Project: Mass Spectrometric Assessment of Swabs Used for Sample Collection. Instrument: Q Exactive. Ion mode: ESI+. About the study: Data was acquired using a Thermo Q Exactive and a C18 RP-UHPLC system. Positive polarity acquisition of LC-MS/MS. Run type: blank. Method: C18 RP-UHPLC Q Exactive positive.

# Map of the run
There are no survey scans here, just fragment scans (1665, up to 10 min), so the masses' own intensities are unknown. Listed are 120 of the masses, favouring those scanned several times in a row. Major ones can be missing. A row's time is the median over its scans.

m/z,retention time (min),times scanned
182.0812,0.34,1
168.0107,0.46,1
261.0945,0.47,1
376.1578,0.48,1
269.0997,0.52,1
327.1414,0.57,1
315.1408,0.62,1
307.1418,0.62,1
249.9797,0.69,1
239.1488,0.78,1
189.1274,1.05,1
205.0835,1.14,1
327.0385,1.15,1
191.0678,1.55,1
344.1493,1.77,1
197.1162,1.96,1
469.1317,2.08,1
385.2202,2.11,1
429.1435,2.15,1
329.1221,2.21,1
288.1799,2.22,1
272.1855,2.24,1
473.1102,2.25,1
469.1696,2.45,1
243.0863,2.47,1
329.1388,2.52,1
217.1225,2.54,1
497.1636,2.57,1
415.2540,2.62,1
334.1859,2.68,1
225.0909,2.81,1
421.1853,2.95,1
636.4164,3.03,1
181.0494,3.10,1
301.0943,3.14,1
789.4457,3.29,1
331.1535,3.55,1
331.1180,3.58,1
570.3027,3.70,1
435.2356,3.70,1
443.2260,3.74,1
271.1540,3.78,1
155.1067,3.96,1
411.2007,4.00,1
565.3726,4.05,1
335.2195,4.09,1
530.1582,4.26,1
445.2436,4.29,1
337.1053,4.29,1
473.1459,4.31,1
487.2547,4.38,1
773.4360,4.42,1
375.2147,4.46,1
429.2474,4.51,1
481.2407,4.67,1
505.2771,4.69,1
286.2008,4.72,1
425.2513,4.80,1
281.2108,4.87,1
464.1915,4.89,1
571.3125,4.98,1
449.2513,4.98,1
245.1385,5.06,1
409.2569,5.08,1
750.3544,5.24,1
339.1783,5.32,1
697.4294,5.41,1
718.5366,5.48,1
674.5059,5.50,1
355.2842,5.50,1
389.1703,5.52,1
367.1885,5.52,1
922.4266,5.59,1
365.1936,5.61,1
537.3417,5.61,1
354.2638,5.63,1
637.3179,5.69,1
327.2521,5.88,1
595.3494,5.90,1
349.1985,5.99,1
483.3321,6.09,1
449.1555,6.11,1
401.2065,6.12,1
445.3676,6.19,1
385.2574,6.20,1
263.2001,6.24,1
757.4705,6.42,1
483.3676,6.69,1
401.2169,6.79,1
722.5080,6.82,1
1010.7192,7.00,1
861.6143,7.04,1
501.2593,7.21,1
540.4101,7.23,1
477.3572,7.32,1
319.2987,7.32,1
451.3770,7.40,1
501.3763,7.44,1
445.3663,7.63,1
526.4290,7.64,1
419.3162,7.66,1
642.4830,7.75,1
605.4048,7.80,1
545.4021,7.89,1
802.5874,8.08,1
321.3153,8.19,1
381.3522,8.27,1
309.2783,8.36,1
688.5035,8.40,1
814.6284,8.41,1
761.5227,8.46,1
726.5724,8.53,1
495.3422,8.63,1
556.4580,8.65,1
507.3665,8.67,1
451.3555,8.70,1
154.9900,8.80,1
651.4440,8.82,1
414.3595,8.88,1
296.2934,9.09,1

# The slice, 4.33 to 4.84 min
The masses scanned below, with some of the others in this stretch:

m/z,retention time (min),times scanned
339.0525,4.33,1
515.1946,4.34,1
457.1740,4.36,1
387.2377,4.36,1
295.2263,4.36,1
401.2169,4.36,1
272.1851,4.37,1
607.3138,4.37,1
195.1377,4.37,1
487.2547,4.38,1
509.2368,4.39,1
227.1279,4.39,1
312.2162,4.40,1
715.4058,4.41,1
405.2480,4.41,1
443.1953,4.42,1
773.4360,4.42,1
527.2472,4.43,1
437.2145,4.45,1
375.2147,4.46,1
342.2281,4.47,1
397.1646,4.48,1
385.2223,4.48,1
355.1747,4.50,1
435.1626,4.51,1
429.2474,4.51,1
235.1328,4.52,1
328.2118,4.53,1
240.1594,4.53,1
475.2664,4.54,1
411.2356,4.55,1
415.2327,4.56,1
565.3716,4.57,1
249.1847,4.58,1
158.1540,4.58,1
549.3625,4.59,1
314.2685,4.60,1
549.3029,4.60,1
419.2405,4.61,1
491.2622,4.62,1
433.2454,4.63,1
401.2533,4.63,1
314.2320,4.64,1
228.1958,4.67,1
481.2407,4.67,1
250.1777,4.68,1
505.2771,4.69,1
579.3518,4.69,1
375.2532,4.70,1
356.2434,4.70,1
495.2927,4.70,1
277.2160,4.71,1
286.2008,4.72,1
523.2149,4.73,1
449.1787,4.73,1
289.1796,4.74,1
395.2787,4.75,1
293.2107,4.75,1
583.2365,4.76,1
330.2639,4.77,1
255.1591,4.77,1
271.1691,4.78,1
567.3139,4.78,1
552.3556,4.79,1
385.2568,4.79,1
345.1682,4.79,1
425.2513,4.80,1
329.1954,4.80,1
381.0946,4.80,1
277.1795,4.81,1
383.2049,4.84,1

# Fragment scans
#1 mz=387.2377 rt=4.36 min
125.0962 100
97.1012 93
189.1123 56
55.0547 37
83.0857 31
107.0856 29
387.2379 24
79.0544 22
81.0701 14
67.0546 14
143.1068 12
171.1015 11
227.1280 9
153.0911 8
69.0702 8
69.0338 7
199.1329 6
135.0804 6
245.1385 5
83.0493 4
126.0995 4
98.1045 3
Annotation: Ion formula C20H35O7+; adduct and structure open.
Peaks:
- 55.0547 C4H7+
- 67.0546 C5H7+
- 69.0338 C4H5O+
- 69.0702 C5H9+
- 79.0544 C6H7+
- 81.0701 C6H9+
- 83.0493 C5H7O+
- 83.0857 C6H11+
- 97.1012 C7H13+
- 107.0856 C8H11+
- 125.0962 C8H13O+
- 135.0804 C9H11O+
- 143.1068 C8H15O2+
- 153.0911 C9H13O2+
- 171.1015 C9H15O3+
- 189.1123 C9H17O4+
- 199.1329 C11H19O3+
- 227.1280 C12H19O4+
- 245.1385 C12H21O5+
- 387.2379 C20H35O7+ precursor

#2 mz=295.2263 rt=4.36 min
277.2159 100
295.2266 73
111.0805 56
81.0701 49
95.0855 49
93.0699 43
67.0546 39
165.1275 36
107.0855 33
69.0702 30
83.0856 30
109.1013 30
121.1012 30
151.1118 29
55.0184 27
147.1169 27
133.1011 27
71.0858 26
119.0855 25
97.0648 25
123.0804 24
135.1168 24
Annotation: Ion formula C18H31O3+; adduct and structure open.
Peaks:
- 55.0184 C3H3O+
- 67.0546 C5H7+
- 69.0702 C5H9+
- 71.0858 C5H11+
- 81.0701 C6H9+
- 83.0856 C6H11+
- 93.0699 C7H9+
- 95.0855 C7H11+
- 97.0648 C6H9O+
- 107.0855 C8H11+
- 109.1013 C8H13+
- 111.0805 C7H11O+
- 119.0855 C9H11+
- 123.0804 C8H11O+
- 133.1011 C10H13+
- 135.1168 C10H15+
- 147.1169 C11H15+
- 151.1118 C10H15O+
- 165.1275 C11H17O+
- 277.2159 C18H29O2+ loss of H2O
- 295.2266 C18H31O3+ precursor

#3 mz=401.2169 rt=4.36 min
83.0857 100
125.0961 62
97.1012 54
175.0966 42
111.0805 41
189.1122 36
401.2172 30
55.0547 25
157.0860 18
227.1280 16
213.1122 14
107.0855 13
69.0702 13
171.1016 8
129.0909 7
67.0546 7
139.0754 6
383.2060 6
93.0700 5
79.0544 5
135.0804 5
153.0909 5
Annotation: Best ion formula, uncertain: C20H33O8+.
Peaks:
- 55.0547 C4H7+
- 67.0546 C5H7+
- 69.0702 C5H9+
- 79.0544 C6H7+
- 83.0857 C6H11+
- 93.0700 C7H9+
- 97.1012 C7H13+
- 107.0855 C8H11+
- 111.0805 C7H11O+
- 125.0961 C8H13O+
- 129.0909 C7H13O2+
- 135.0804 C9H11O+
- 139.0754 C8H11O2+
- 153.0909 C9H13O2+
- 157.0860 C8H13O3+
- 171.1016 C9H15O3+
- 175.0966 C8H15O4+
- 189.1122 C9H17O4+
- 213.1122 C11H17O4+
- 227.1280 C12H19O4+
- 383.2060 C20H31O7+ loss of H2O
- 401.2172 C20H33O8+ precursor

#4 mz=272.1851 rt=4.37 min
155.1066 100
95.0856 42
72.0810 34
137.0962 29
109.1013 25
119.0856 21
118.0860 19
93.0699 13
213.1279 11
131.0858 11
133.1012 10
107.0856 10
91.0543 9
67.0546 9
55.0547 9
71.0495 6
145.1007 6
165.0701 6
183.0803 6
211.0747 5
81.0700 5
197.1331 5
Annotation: C14H26NO4+; most likely C14H25NO4 as [M+H]+. No structure assigned. Class: Carboxylic acids and derivatives.
Peaks:
- 55.0547 C4H7+
- 67.0546 C5H7+
- 71.0495 C4H7O+
- 72.0810 C4H10N+
- 81.0700 C6H9+
- 91.0543 C7H7+
- 93.0699 C7H9+
- 95.0856 C7H11+
- 107.0856 C8H11+
- 109.1013 C8H13+
- 118.0860 C5H12NO2+
- 119.0856 C9H11+
- 131.0858 C10H11+
- 133.1012 C10H13+
- 137.0962 C9H13O+
- 145.1007 C11H13+
- 155.1066 C9H15O2+

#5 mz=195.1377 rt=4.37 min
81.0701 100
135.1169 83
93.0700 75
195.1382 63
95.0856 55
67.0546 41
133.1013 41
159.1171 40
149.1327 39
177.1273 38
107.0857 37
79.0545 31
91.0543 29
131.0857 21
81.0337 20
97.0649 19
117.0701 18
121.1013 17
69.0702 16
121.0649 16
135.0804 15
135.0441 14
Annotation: Ion formula C12H19O2+; adduct and structure open.
Peaks:
- 67.0546 C5H7+
- 69.0702 C5H9+
- 79.0545 C6H7+
- 81.0337 C5H5O+
- 81.0701 C6H9+
- 91.0543 C7H7+
- 93.0700 C7H9+
- 95.0856 C7H11+
- 97.0649 C6H9O+ loss of C6H10O
- 107.0857 C8H11+ loss of C4H8O2
- 117.0701 C9H9+
- 121.0649 C8H9O+ loss of C4H10O
- 131.0857 C10H11+
- 133.1013 C10H13+ loss of C2H6O2
- 135.0804 C9H11O+ loss of C3H8O
- 135.1169 C10H15+ loss of C2H4O2
- 149.1327 C11H17+ loss of CH2O2
- 159.1171 C12H15+ loss of 2 H2O
- 177.1273 C12H17O+ loss of H2O
- 195.1382 C12H19O2+ precursor

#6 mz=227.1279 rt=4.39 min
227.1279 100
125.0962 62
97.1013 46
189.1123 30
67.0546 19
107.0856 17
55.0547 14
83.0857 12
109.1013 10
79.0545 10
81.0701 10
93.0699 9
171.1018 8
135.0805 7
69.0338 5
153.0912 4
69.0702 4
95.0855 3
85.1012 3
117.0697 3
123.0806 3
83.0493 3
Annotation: Ion formula C12H19O4+; adduct and structure open. Possibly formed in the source.
Peaks:
- 55.0547 C4H7+
- 67.0546 C5H7+
- 69.0338 C4H5O+
- 69.0702 C5H9+
- 79.0545 C6H7+
- 81.0701 C6H9+
- 83.0493 C5H7O+
- 83.0857 C6H11+
- 85.1012 C6H13+
- 93.0699 C7H9+
- 95.0855 C7H11+
- 97.1013 C7H13+
- 107.0856 C8H11+
- 109.1013 C8H13+
- 117.0697 C9H9+
- 123.0806 C8H11O+
- 125.0962 C8H13O+
- 135.0805 C9H11O+ loss of C3H8O3
- 153.0912 C9H13O2+ loss of C3H6O2
- 171.1018 C9H15O3+ loss of C3H4O
- 189.1123 C9H17O4+ loss of C3H2
- 227.1279 C12H19O4+ precursor

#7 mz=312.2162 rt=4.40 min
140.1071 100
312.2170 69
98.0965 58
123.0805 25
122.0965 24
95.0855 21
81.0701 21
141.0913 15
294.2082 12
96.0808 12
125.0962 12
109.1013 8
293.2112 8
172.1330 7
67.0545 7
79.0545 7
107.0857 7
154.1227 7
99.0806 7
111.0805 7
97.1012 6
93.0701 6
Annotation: Ion formula C17H30NO4+; adduct and structure open.
Peaks:
- 67.0545 C5H7+
- 79.0545 C6H7+
- 81.0701 C6H9+
- 93.0701 C7H9+
- 95.0855 C7H11+
- 96.0808 C6H10N+
- 97.1012 C7H13+
- 98.0965 C6H12N+
- 99.0806 C6H11O+
- 107.0857 C8H11+
- 109.1013 C8H13+
- 111.0805 C7H11O+
- 122.0965 C8H12N+
- 123.0805 C8H11O+
- 125.0962 C8H13O+
- 140.1071 C8H14NO+
- 141.0913 C8H13O2+
- 154.1227 C9H16NO+
- 172.1330 C9H18NO2+
- 312.2170 C17H30NO4+ precursor

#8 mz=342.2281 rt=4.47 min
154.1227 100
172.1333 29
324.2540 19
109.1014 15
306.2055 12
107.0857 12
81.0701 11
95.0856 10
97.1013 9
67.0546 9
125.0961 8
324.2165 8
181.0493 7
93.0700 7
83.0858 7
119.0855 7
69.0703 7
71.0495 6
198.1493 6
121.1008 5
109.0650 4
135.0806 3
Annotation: C18H32NO5+; most likely C18H31NO5 as [M+H]+. No structure assigned.
Peaks:
- 67.0546 C5H7+
- 69.0703 C5H9+
- 71.0495 C4H7O+
- 81.0701 C6H9+
- 83.0858 C6H11+
- 93.0700 C7H9+
- 95.0856 C7H11+
- 97.1013 C7H13+
- 107.0857 C8H11+
- 109.1014 C8H13+
- 119.0855 C9H11+
- 125.0961 C8H13O+
- 154.1227 C9H16NO+
- 172.1333 C9H18NO2+
- 181.0493 C9H9O4+
- 198.1493 C11H20NO2+
- 306.2055 C18H28NO3+ loss of 2 H2O
- 324.2165 C18H30NO4+ loss of H2O
Possible structures for C18H31NO5 [M+H]+ (probability):
- O=C(O)CCCCCCCC(=O)NCC1(CC(=O)O)CCCCC1 (in silico) (0.12)
- none of these (0.88)

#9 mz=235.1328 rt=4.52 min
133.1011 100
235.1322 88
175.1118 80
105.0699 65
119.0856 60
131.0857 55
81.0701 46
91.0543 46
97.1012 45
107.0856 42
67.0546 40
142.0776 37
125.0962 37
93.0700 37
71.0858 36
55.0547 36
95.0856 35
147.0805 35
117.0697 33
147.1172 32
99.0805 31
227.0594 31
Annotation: Ion formula C14H19O3+; adduct and structure open.
Peaks:
- 55.0547 C4H7+
- 67.0546 C5H7+
- 71.0858 C5H11+
- 81.0701 C6H9+
- 91.0543 C7H7+
- 93.0700 C7H9+
- 95.0856 C7H11+
- 97.1012 C7H13+
- 99.0805 C6H11O+
- 105.0699 C8H9+
- 107.0856 C8H11+
- 117.0697 C9H9+
- 119.0856 C9H11+
- 125.0962 C8H13O+
- 131.0857 C10H11+
- 133.1011 C10H13+
- 142.0776 C11H10+•
- 147.0805 C10H11O+ loss of C4H8O2
- 147.1172 C11H15+ loss of C3H4O3
- 175.1118 C12H15O+ loss of C2H4O2
- 235.1322 C14H19O3+ precursor

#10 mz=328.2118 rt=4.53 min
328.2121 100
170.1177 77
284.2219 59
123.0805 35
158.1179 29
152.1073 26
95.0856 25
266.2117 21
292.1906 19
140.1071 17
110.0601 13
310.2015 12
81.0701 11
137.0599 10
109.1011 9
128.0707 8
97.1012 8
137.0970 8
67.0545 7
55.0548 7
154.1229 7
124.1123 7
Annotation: Ion formula C17H30NO5+; adduct and structure open.
Peaks:
- 55.0548 C4H7+
- 67.0545 C5H7+
- 81.0701 C6H9+
- 95.0856 C7H11+
- 97.1012 C7H13+
- 109.1011 C8H13+
- 110.0601 C6H8NO+
- 123.0805 C8H11O+
- 124.1123 C8H14N+
- 128.0707 C6H10NO2+
- 137.0599 C8H9O2+
- 137.0970 C9H13O+
- 140.1071 C8H14NO+
- 152.1073 C9H14NO+
- 154.1229 C9H16NO+
- 158.1179 C8H16NO2+
- 170.1177 C9H16NO2+
- 266.2117 C16H28NO2+ loss of CH2O3
- 284.2219 C16H30NO3+ loss of CO2
- 292.1906 C17H26NO3+ loss of 2 H2O
- 310.2015 C17H28NO4+ loss of H2O
- 328.2121 C17H30NO5+ precursor

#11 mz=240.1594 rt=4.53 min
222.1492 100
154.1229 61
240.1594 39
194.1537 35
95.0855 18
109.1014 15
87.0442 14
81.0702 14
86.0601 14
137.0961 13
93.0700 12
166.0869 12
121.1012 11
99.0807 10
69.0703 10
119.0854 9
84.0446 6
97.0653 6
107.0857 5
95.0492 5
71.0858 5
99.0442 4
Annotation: C13H22NO3+; most likely C13H21NO3 as [M+H]+. No structure assigned.
Peaks:
- 69.0703 C5H9+
- 71.0858 C5H11+
- 81.0702 C6H9+
- 84.0446 C4H6NO+
- 86.0601 C4H8NO+
- 87.0442 C4H7O2+
- 93.0700 C7H9+
- 95.0492 C6H7O+
- 95.0855 C7H11+
- 97.0653 C6H9O+
- 99.0442 C5H7O2+
- 99.0807 C6H11O+
- 107.0857 C8H11+
- 109.1014 C8H13+
- 119.0854 C9H11+
- 137.0961 C9H13O+
- 154.1229 C9H16NO+ loss of C4H6O2
- 166.0869 C9H12NO2+ loss of C4H10O
- 194.1537 C12H20NO+ loss of CH2O2
- 222.1492 C13H20NO2+ loss of H2O
- 240.1594 C13H22NO3+ precursor

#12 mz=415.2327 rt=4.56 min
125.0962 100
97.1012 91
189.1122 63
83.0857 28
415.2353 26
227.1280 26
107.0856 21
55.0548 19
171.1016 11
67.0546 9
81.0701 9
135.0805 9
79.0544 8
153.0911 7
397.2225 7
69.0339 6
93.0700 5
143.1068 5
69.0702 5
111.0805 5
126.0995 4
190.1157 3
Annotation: Ion formula C21H35O8+; adduct and structure open.
Peaks:
- 55.0548 C4H7+
- 67.0546 C5H7+
- 69.0339 C4H5O+
- 69.0702 C5H9+
- 79.0544 C6H7+
- 81.0701 C6H9+
- 83.0857 C6H11+
- 93.0700 C7H9+
- 97.1012 C7H13+
- 107.0856 C8H11+
- 111.0805 C7H11O+
- 125.0962 C8H13O+
- 135.0805 C9H11O+
- 143.1068 C8H15O2+
- 153.0911 C9H13O2+
- 171.1016 C9H15O3+
- 189.1122 C9H17O4+
- 227.1280 C12H19O4+
- 397.2225 C21H33O7+ loss of H2O
- 415.2353 C21H35O8+ precursor

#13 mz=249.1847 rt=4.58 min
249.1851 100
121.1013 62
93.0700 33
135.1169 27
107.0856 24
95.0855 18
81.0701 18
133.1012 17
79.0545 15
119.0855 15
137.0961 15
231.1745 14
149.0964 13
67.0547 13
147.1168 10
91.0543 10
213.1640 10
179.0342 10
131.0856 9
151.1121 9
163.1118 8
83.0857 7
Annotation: Ion formula C16H25O2+; adduct and structure open.
Peaks:
- 67.0547 C5H7+
- 79.0545 C6H7+
- 81.0701 C6H9+
- 83.0857 C6H11+
- 91.0543 C7H7+
- 93.0700 C7H9+
- 95.0855 C7H11+
- 107.0856 C8H11+
- 119.0855 C9H11+
- 131.0856 C10H11+
- 133.1012 C10H13+
- 135.1169 C10H15+
- 137.0961 C9H13O+
- 147.1168 C11H15+
- 149.0964 C10H13O+
- 151.1121 C10H15O+ loss of C6H10O
- 163.1118 C11H15O+ loss of C5H10O
- 213.1640 C16H21+ loss of 2 H2O
- 231.1745 C16H23O+ loss of H2O
- 249.1851 C16H25O2+ precursor

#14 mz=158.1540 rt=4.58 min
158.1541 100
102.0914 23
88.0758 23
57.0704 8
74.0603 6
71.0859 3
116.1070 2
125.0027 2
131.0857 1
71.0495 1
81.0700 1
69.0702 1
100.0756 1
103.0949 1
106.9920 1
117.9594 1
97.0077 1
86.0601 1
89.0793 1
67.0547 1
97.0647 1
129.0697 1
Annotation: C9H20NO+; most likely C9H19NO as [M+H]+. No structure assigned.
Peaks:
- 57.0704 C4H9+
- 71.0495 C4H7O+ loss of C5H13N
- 71.0859 C5H11+ loss of C4H9NO
- 74.0603 C3H8NO+ loss of C6H12
- 81.0700 C6H9+
- 88.0758 C4H10NO+ loss of C5H10
- 102.0914 C5H12NO+ loss of C4H8
- 116.1070 C6H14NO+ loss of C3H6
- 158.1541 C9H20NO+ precursor

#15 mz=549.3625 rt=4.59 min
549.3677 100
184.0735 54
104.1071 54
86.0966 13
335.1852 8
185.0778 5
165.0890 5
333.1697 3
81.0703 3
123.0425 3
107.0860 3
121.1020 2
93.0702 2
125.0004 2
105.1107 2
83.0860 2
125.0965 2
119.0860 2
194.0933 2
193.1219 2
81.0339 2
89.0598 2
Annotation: By mass alone: 107.0860 C8H11+, 104.1071 C5H14NO+, 86.0966 C5H12N+, 81.0703 C6H9+. Possible markers: 104.1071 (choline). Formula: undetermined. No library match.

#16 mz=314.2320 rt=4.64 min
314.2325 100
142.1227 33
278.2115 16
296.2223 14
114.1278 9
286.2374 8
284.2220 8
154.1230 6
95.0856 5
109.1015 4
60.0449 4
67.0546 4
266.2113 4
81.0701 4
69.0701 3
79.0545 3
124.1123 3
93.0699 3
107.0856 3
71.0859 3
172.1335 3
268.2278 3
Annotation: Ion formula C17H32NO4+; adduct and structure open.
Peaks:
- 60.0449 C2H6NO+
- 67.0546 C5H7+
- 69.0701 C5H9+
- 71.0859 C5H11+
- 79.0545 C6H7+
- 81.0701 C6H9+
- 93.0699 C7H9+
- 95.0856 C7H11+
- 107.0856 C8H11+
- 109.1015 C8H13+
- 114.1278 C7H16N+
- 124.1123 C8H14N+
- 142.1227 C8H16NO+
- 154.1230 C9H16NO+
- 172.1335 C9H18NO2+
- 266.2113 C16H28NO2+ loss of CH4O2
- 268.2278 C16H30NO2+ loss of CH2O2
- 278.2115 C17H28NO2+ loss of 2 H2O
- 284.2220 C16H30NO3+ loss of CH2O
- 286.2374 C16H32NO3+ loss of CO
- 296.2223 C17H30NO3+ loss of H2O
- 314.2325 C17H32NO4+ precursor

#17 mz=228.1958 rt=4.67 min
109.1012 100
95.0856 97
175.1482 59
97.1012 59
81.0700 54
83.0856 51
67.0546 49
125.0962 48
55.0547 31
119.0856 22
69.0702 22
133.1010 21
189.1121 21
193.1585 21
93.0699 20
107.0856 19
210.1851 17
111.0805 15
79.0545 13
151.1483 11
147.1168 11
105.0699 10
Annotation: Ion formula C13H26NO2+; adduct and structure open. Class: Fatty Acyls.
Peaks:
- 55.0547 C4H7+
- 67.0546 C5H7+
- 69.0702 C5H9+
- 79.0545 C6H7+
- 81.0700 C6H9+
- 83.0856 C6H11+
- 93.0699 C7H9+
- 95.0856 C7H11+
- 97.1012 C7H13+
- 105.0699 C8H9+
- 107.0856 C8H11+
- 109.1012 C8H13+
- 111.0805 C7H11O+
- 119.0856 C9H11+
- 125.0962 C8H13O+
- 133.1010 C10H13+
- 147.1168 C11H15+
- 151.1483 C11H19+ loss of C2H7NO2
- 175.1482 C13H19+ loss of 2 H2O + NH3
- 193.1585 C13H21O+ loss of H2O + NH3
- 210.1851 C13H24NO+ loss of H2O

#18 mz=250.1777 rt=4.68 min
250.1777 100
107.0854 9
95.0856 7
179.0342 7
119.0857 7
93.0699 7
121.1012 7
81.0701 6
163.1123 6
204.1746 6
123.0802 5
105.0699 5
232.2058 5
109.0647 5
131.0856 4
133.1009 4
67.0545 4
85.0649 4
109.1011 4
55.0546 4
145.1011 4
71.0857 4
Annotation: [M+Na]+ of C13H25NO2; a weak lead is 13-aminotridec-8-enoic acid, NCCCCC=CCCCCCCC(=O)O or something close to it. Class: Fatty Acyls. This ion alone may not settle the call.
Peaks:
- 55.0546 C4H7+
- 67.0545 C5H7+
- 71.0857 C5H11+
- 81.0701 C6H9+
- 85.0649 C5H9O+
- 93.0699 C7H9+
- 95.0856 C7H11+
- 105.0699 C8H9+
- 107.0854 C8H11+
- 109.0647 C7H9O+
- 109.1011 C8H13+
- 119.0857 C9H11+
- 123.0802 C8H11O+
- 131.0856 C10H11+
- 133.1009 C10H13+
- 145.1011 C11H13+
- 163.1123 C11H15O+
- 250.1777 C13H25NNaO2+ precursor

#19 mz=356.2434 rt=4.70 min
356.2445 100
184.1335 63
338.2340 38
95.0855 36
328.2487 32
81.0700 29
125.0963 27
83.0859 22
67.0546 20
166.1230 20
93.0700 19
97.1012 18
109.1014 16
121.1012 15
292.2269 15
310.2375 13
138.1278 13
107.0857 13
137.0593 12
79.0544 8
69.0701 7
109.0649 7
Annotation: Ion formula C19H34NO5+; adduct and structure open.
Peaks:
- 67.0546 C5H7+
- 69.0701 C5H9+
- 79.0544 C6H7+
- 81.0700 C6H9+
- 83.0859 C6H11+
- 93.0700 C7H9+
- 95.0855 C7H11+
- 97.1012 C7H13+
- 107.0857 C8H11+
- 109.0649 C7H9O+
- 109.1014 C8H13+
- 125.0963 C8H13O+
- 137.0593 C8H9O2+
- 138.1278 C9H16N+
- 166.1230 C10H16NO+
- 184.1335 C10H18NO2+
- 292.2269 C18H30NO2+ loss of CH2O2 + H2O
- 310.2375 C18H32NO3+ loss of CH2O2
- 328.2487 C18H34NO4+ loss of CO
- 338.2340 C19H32NO4+ loss of H2O
- 356.2445 C19H34NO5+ precursor

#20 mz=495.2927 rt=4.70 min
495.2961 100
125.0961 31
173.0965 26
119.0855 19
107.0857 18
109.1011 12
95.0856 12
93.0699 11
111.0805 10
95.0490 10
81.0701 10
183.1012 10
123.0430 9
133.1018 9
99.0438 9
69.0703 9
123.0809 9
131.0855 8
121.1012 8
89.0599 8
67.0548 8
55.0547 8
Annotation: By mass alone: 133.1018 C10H13+, 131.0855 C10H11+, 125.0961 C8H13O+, 123.0809 C8H11O+, 119.0855 C9H11+, 111.0805 C7H11O+, 109.1011 C8H13+, 107.0857 C8H11+, 95.0856 C7H11+, 95.0490 C6H7O+, 93.0699 C7H9+, 89.0599 C4H9O2+, 81.0701 C6H9+, 69.0703 C5H9+, 67.0548 C5H7+, 55.0547 C4H7+. Possible markers: 89.0599 (polyethylene glycol unit). Formula: undetermined. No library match.

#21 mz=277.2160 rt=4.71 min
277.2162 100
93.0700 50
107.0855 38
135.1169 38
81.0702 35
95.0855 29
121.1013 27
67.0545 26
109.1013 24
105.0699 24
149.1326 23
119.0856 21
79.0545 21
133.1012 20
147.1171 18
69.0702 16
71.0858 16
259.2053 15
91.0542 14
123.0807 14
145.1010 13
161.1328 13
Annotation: Ion formula C18H29O2+; adduct and structure open.
Peaks:
- 67.0545 C5H7+
- 69.0702 C5H9+
- 71.0858 C5H11+
- 79.0545 C6H7+
- 81.0702 C6H9+
- 91.0542 C7H7+
- 93.0700 C7H9+
- 95.0855 C7H11+
- 105.0699 C8H9+
- 107.0855 C8H11+
- 109.1013 C8H13+
- 119.0856 C9H11+
- 123.0807 C8H11O+
- 133.1012 C10H13+
- 135.1169 C10H15+
- 145.1010 C11H13+
- 147.1171 C11H15+
- 149.1326 C11H17+
- 161.1328 C12H17+
- 259.2053 C18H27O+ loss of H2O
- 277.2162 C18H29O2+ precursor

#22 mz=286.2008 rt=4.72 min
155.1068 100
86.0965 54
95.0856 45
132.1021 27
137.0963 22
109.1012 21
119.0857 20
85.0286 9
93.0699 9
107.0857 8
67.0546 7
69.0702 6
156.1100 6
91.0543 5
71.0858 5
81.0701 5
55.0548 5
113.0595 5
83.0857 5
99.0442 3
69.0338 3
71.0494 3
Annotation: Ion formula C15H28NO4+; adduct and structure open. Class: Carboxylic acids and derivatives.
Peaks:
- 55.0548 C4H7+
- 67.0546 C5H7+
- 69.0702 C5H9+
- 71.0858 C5H11+
- 81.0701 C6H9+
- 83.0857 C6H11+
- 85.0286 C4H5O2+
- 86.0965 C5H12N+
- 91.0543 C7H7+
- 93.0699 C7H9+
- 95.0856 C7H11+
- 107.0857 C8H11+
- 109.1012 C8H13+
- 113.0595 C6H9O2+
- 119.0857 C9H11+
- 132.1021 C6H14NO2+
- 137.0963 C9H13O+
- 155.1068 C9H15O2+

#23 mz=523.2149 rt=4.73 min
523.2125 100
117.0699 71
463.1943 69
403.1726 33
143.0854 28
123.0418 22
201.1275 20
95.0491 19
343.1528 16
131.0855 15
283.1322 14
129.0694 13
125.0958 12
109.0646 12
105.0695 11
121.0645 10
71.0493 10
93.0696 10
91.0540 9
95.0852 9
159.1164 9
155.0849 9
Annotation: C24H36NaO11+; most likely C24H36O11 as [M+Na]+. No structure assigned.
Peaks:
- 71.0493 C4H7O+
- 91.0540 C7H7+
- 93.0696 C7H9+
- 95.0491 C6H7O+
- 95.0852 C7H11+
- 105.0695 C8H9+
- 109.0646 C7H9O+
- 117.0699 C9H9+
- 121.0645 C8H9O+
- 123.0418 C5H8NaO2+
- 125.0958 C8H13O+
- 129.0694 C10H9+
- 131.0855 C10H11+
- 143.0854 C11H11+
- 155.0849 C12H11+
- 159.1164 C12H15+
- 201.1275 C14H17O+
- 283.1322 C18H19O3+
- 343.1528 C18H24NaO5+
- 403.1726 C20H28NaO7+
- 463.1943 C22H32NaO9+ loss of C2H4O2
- 523.2125 C24H36NaO11+ precursor

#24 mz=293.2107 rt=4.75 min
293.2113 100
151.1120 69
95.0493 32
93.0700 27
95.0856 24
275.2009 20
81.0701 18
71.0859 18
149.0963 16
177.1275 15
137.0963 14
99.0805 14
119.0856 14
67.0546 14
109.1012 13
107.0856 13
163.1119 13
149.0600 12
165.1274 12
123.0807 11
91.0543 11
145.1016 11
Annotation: Ion formula C18H29O3+; adduct and structure open.
Peaks:
- 67.0546 C5H7+
- 71.0859 C5H11+
- 81.0701 C6H9+
- 91.0543 C7H7+
- 93.0700 C7H9+
- 95.0493 C6H7O+
- 95.0856 C7H11+
- 99.0805 C6H11O+
- 107.0856 C8H11+
- 109.1012 C8H13+
- 119.0856 C9H11+
- 123.0807 C8H11O+
- 137.0963 C9H13O+
- 145.1016 C11H13+
- 149.0600 C9H9O2+
- 149.0963 C10H13O+
- 151.1120 C10H15O+
- 163.1119 C11H15O+
- 165.1274 C11H17O+
- 177.1275 C12H17O+
- 275.2009 C18H27O2+ loss of H2O
- 293.2113 C18H29O3+ precursor

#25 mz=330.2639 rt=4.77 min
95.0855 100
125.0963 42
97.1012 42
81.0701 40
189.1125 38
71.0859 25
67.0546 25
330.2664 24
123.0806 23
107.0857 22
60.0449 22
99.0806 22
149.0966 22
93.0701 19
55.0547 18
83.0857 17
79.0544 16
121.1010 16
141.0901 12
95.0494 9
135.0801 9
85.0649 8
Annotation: Ion formula C18H36NO4+; adduct and structure open.
Peaks:
- 55.0547 C4H7+
- 67.0546 C5H7+
- 71.0859 C5H11+
- 79.0544 C6H7+
- 81.0701 C6H9+
- 83.0857 C6H11+
- 85.0649 C5H9O+
- 93.0701 C7H9+
- 95.0494 C6H7O+
- 95.0855 C7H11+
- 97.1012 C7H13+
- 99.0806 C6H11O+
- 107.0857 C8H11+
- 123.0806 C8H11O+
- 125.0963 C8H13O+
- 135.0801 C9H11O+
- 149.0966 C10H13O+
- 189.1125 C9H17O4+
- 330.2664 C18H36NO4+ precursor

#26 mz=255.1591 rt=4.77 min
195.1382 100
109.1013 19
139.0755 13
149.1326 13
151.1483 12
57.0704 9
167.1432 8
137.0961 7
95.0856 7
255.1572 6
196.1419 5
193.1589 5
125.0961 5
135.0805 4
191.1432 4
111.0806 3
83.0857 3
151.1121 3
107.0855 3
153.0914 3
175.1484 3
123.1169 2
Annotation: Ion formula C14H23O4+; adduct and structure open.
Peaks:
- 57.0704 C4H9+
- 95.0856 C7H11+
- 109.1013 C8H13+
- 125.0961 C8H13O+
- 135.0805 C9H11O+
- 137.0961 C9H13O+
- 139.0755 C8H11O2+
- 149.1326 C11H17+
- 151.1483 C11H19+
- 167.1432 C11H19O+ loss of C3H4O3
- 191.1432 C13H19O+ loss of CH2O2 + H2O
- 193.1589 C13H21O+ loss of CH2O3
- 195.1382 C12H19O2+ loss of C2H4O2
- 255.1572 C14H23O4+ precursor

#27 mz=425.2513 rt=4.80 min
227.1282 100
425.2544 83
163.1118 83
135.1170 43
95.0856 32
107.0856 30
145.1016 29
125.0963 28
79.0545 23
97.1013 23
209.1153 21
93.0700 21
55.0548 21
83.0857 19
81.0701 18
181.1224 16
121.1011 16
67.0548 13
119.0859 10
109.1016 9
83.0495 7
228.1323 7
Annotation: C23H37O7+; most likely C23H36O7 as [M+H]+. No structure assigned.
Peaks:
- 55.0548 C4H7+
- 67.0548 C5H7+
- 79.0545 C6H7+
- 81.0701 C6H9+
- 83.0495 C5H7O+
- 83.0857 C6H11+
- 93.0700 C7H9+
- 95.0856 C7H11+
- 97.1013 C7H13+
- 107.0856 C8H11+
- 109.1016 C8H13+
- 119.0859 C9H11+
- 125.0963 C8H13O+
- 135.1170 C10H15+
- 145.1016 C11H13+
- 163.1118 C11H15O+
- 181.1224 C11H17O2+
- 227.1282 C12H19O4+
- 425.2544 C23H37O7+ precursor

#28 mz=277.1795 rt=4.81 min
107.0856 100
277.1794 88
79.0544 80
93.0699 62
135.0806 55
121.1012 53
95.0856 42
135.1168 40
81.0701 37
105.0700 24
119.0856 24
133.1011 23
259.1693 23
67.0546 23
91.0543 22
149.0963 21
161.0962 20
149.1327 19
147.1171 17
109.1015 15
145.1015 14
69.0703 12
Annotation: Level 3: related to FA 18:4;O, with -CH4 (-16.0313 Da). Ion C17H25O3+, neutral C17H24O3. Treat the relationship as a lead only.
Peaks:
- 67.0546 C5H7+
- 69.0703 C5H9+
- 79.0544 C6H7+
- 81.0701 C6H9+
- 91.0543 C7H7+
- 93.0699 C7H9+
- 95.0856 C7H11+
- 105.0700 C8H9+
- 107.0856 C8H11+
- 109.1015 C8H13+
- 119.0856 C9H11+
- 133.1011 C10H13+
- 135.0806 C9H11O+
- 135.1168 C10H15+
- 145.1015 C11H13+
- 147.1171 C11H15+
- 149.0963 C10H13O+
- 161.0962 C11H13O+
- 259.1693 C17H23O2+ loss of H2O
- 277.1794 C17H25O3+ precursor

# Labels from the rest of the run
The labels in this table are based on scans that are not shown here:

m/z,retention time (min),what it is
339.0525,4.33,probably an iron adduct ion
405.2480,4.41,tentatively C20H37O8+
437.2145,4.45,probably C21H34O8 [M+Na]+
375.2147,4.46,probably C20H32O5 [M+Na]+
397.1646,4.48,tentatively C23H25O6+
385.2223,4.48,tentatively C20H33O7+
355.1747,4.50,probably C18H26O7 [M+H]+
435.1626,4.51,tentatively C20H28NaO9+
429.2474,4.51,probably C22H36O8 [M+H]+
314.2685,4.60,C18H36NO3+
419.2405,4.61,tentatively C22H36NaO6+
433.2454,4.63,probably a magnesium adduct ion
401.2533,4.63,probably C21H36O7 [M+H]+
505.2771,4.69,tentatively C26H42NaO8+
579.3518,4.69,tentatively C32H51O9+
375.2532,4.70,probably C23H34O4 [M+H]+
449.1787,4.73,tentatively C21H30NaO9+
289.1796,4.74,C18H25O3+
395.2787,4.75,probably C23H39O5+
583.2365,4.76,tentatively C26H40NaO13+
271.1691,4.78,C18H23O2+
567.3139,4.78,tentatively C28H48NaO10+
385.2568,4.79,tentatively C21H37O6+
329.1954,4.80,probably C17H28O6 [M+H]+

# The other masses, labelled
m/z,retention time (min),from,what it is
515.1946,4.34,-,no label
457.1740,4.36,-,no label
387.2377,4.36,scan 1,C20H35O7+
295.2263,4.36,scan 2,C18H31O3+
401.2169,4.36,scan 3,tentatively C20H33O8+
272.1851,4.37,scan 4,probably C14H25NO4 [M+H]+
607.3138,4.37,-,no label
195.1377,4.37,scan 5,C12H19O2+
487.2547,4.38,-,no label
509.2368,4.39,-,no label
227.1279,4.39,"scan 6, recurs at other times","C12H19O4+ (perhaps background, or a peak's tail)"
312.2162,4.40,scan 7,C17H30NO4+
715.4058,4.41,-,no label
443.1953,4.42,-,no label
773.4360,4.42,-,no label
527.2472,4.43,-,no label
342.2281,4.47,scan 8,probably C18H31NO5 [M+H]+
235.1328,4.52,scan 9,C14H19O3+
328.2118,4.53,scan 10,C17H30NO5+
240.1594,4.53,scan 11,probably C13H21NO3 [M+H]+
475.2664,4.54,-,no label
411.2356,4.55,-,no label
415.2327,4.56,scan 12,C21H35O8+
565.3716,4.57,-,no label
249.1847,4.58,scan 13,C16H25O2+
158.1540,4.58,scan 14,probably C9H19NO [M+H]+
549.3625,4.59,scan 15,no label
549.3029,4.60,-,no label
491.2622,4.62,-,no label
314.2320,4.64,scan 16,C17H32NO4+
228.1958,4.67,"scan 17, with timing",probably [M+H]+ of the molecule that gives 250.1777 (tentatively 13-aminotridec-8-enoic acid or an isomer)
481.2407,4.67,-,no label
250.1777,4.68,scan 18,"tentatively 13-aminotridec-8-enoic acid or an isomer, C13H25NO2 [M+Na]+"
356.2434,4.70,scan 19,C19H34NO5+
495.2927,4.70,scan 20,no label
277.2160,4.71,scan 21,C18H29O2+
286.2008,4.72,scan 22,C15H28NO4+
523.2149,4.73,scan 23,probably C24H36O11 [M+Na]+
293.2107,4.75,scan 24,C18H29O3+
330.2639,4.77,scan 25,C18H36NO4+
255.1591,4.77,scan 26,C14H23O4+
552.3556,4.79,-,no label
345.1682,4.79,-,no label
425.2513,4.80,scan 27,probably C23H36O7 [M+H]+
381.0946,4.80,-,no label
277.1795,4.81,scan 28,C17H25O3+
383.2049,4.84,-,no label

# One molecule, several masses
- At 4.68 min, 2 masses probably come from one molecule, tentatively 13-aminotridec-8-enoic acid or an isomer (C13H25NO2): 250.1777 [M+Na]+ and 228.1958 [M+H]+.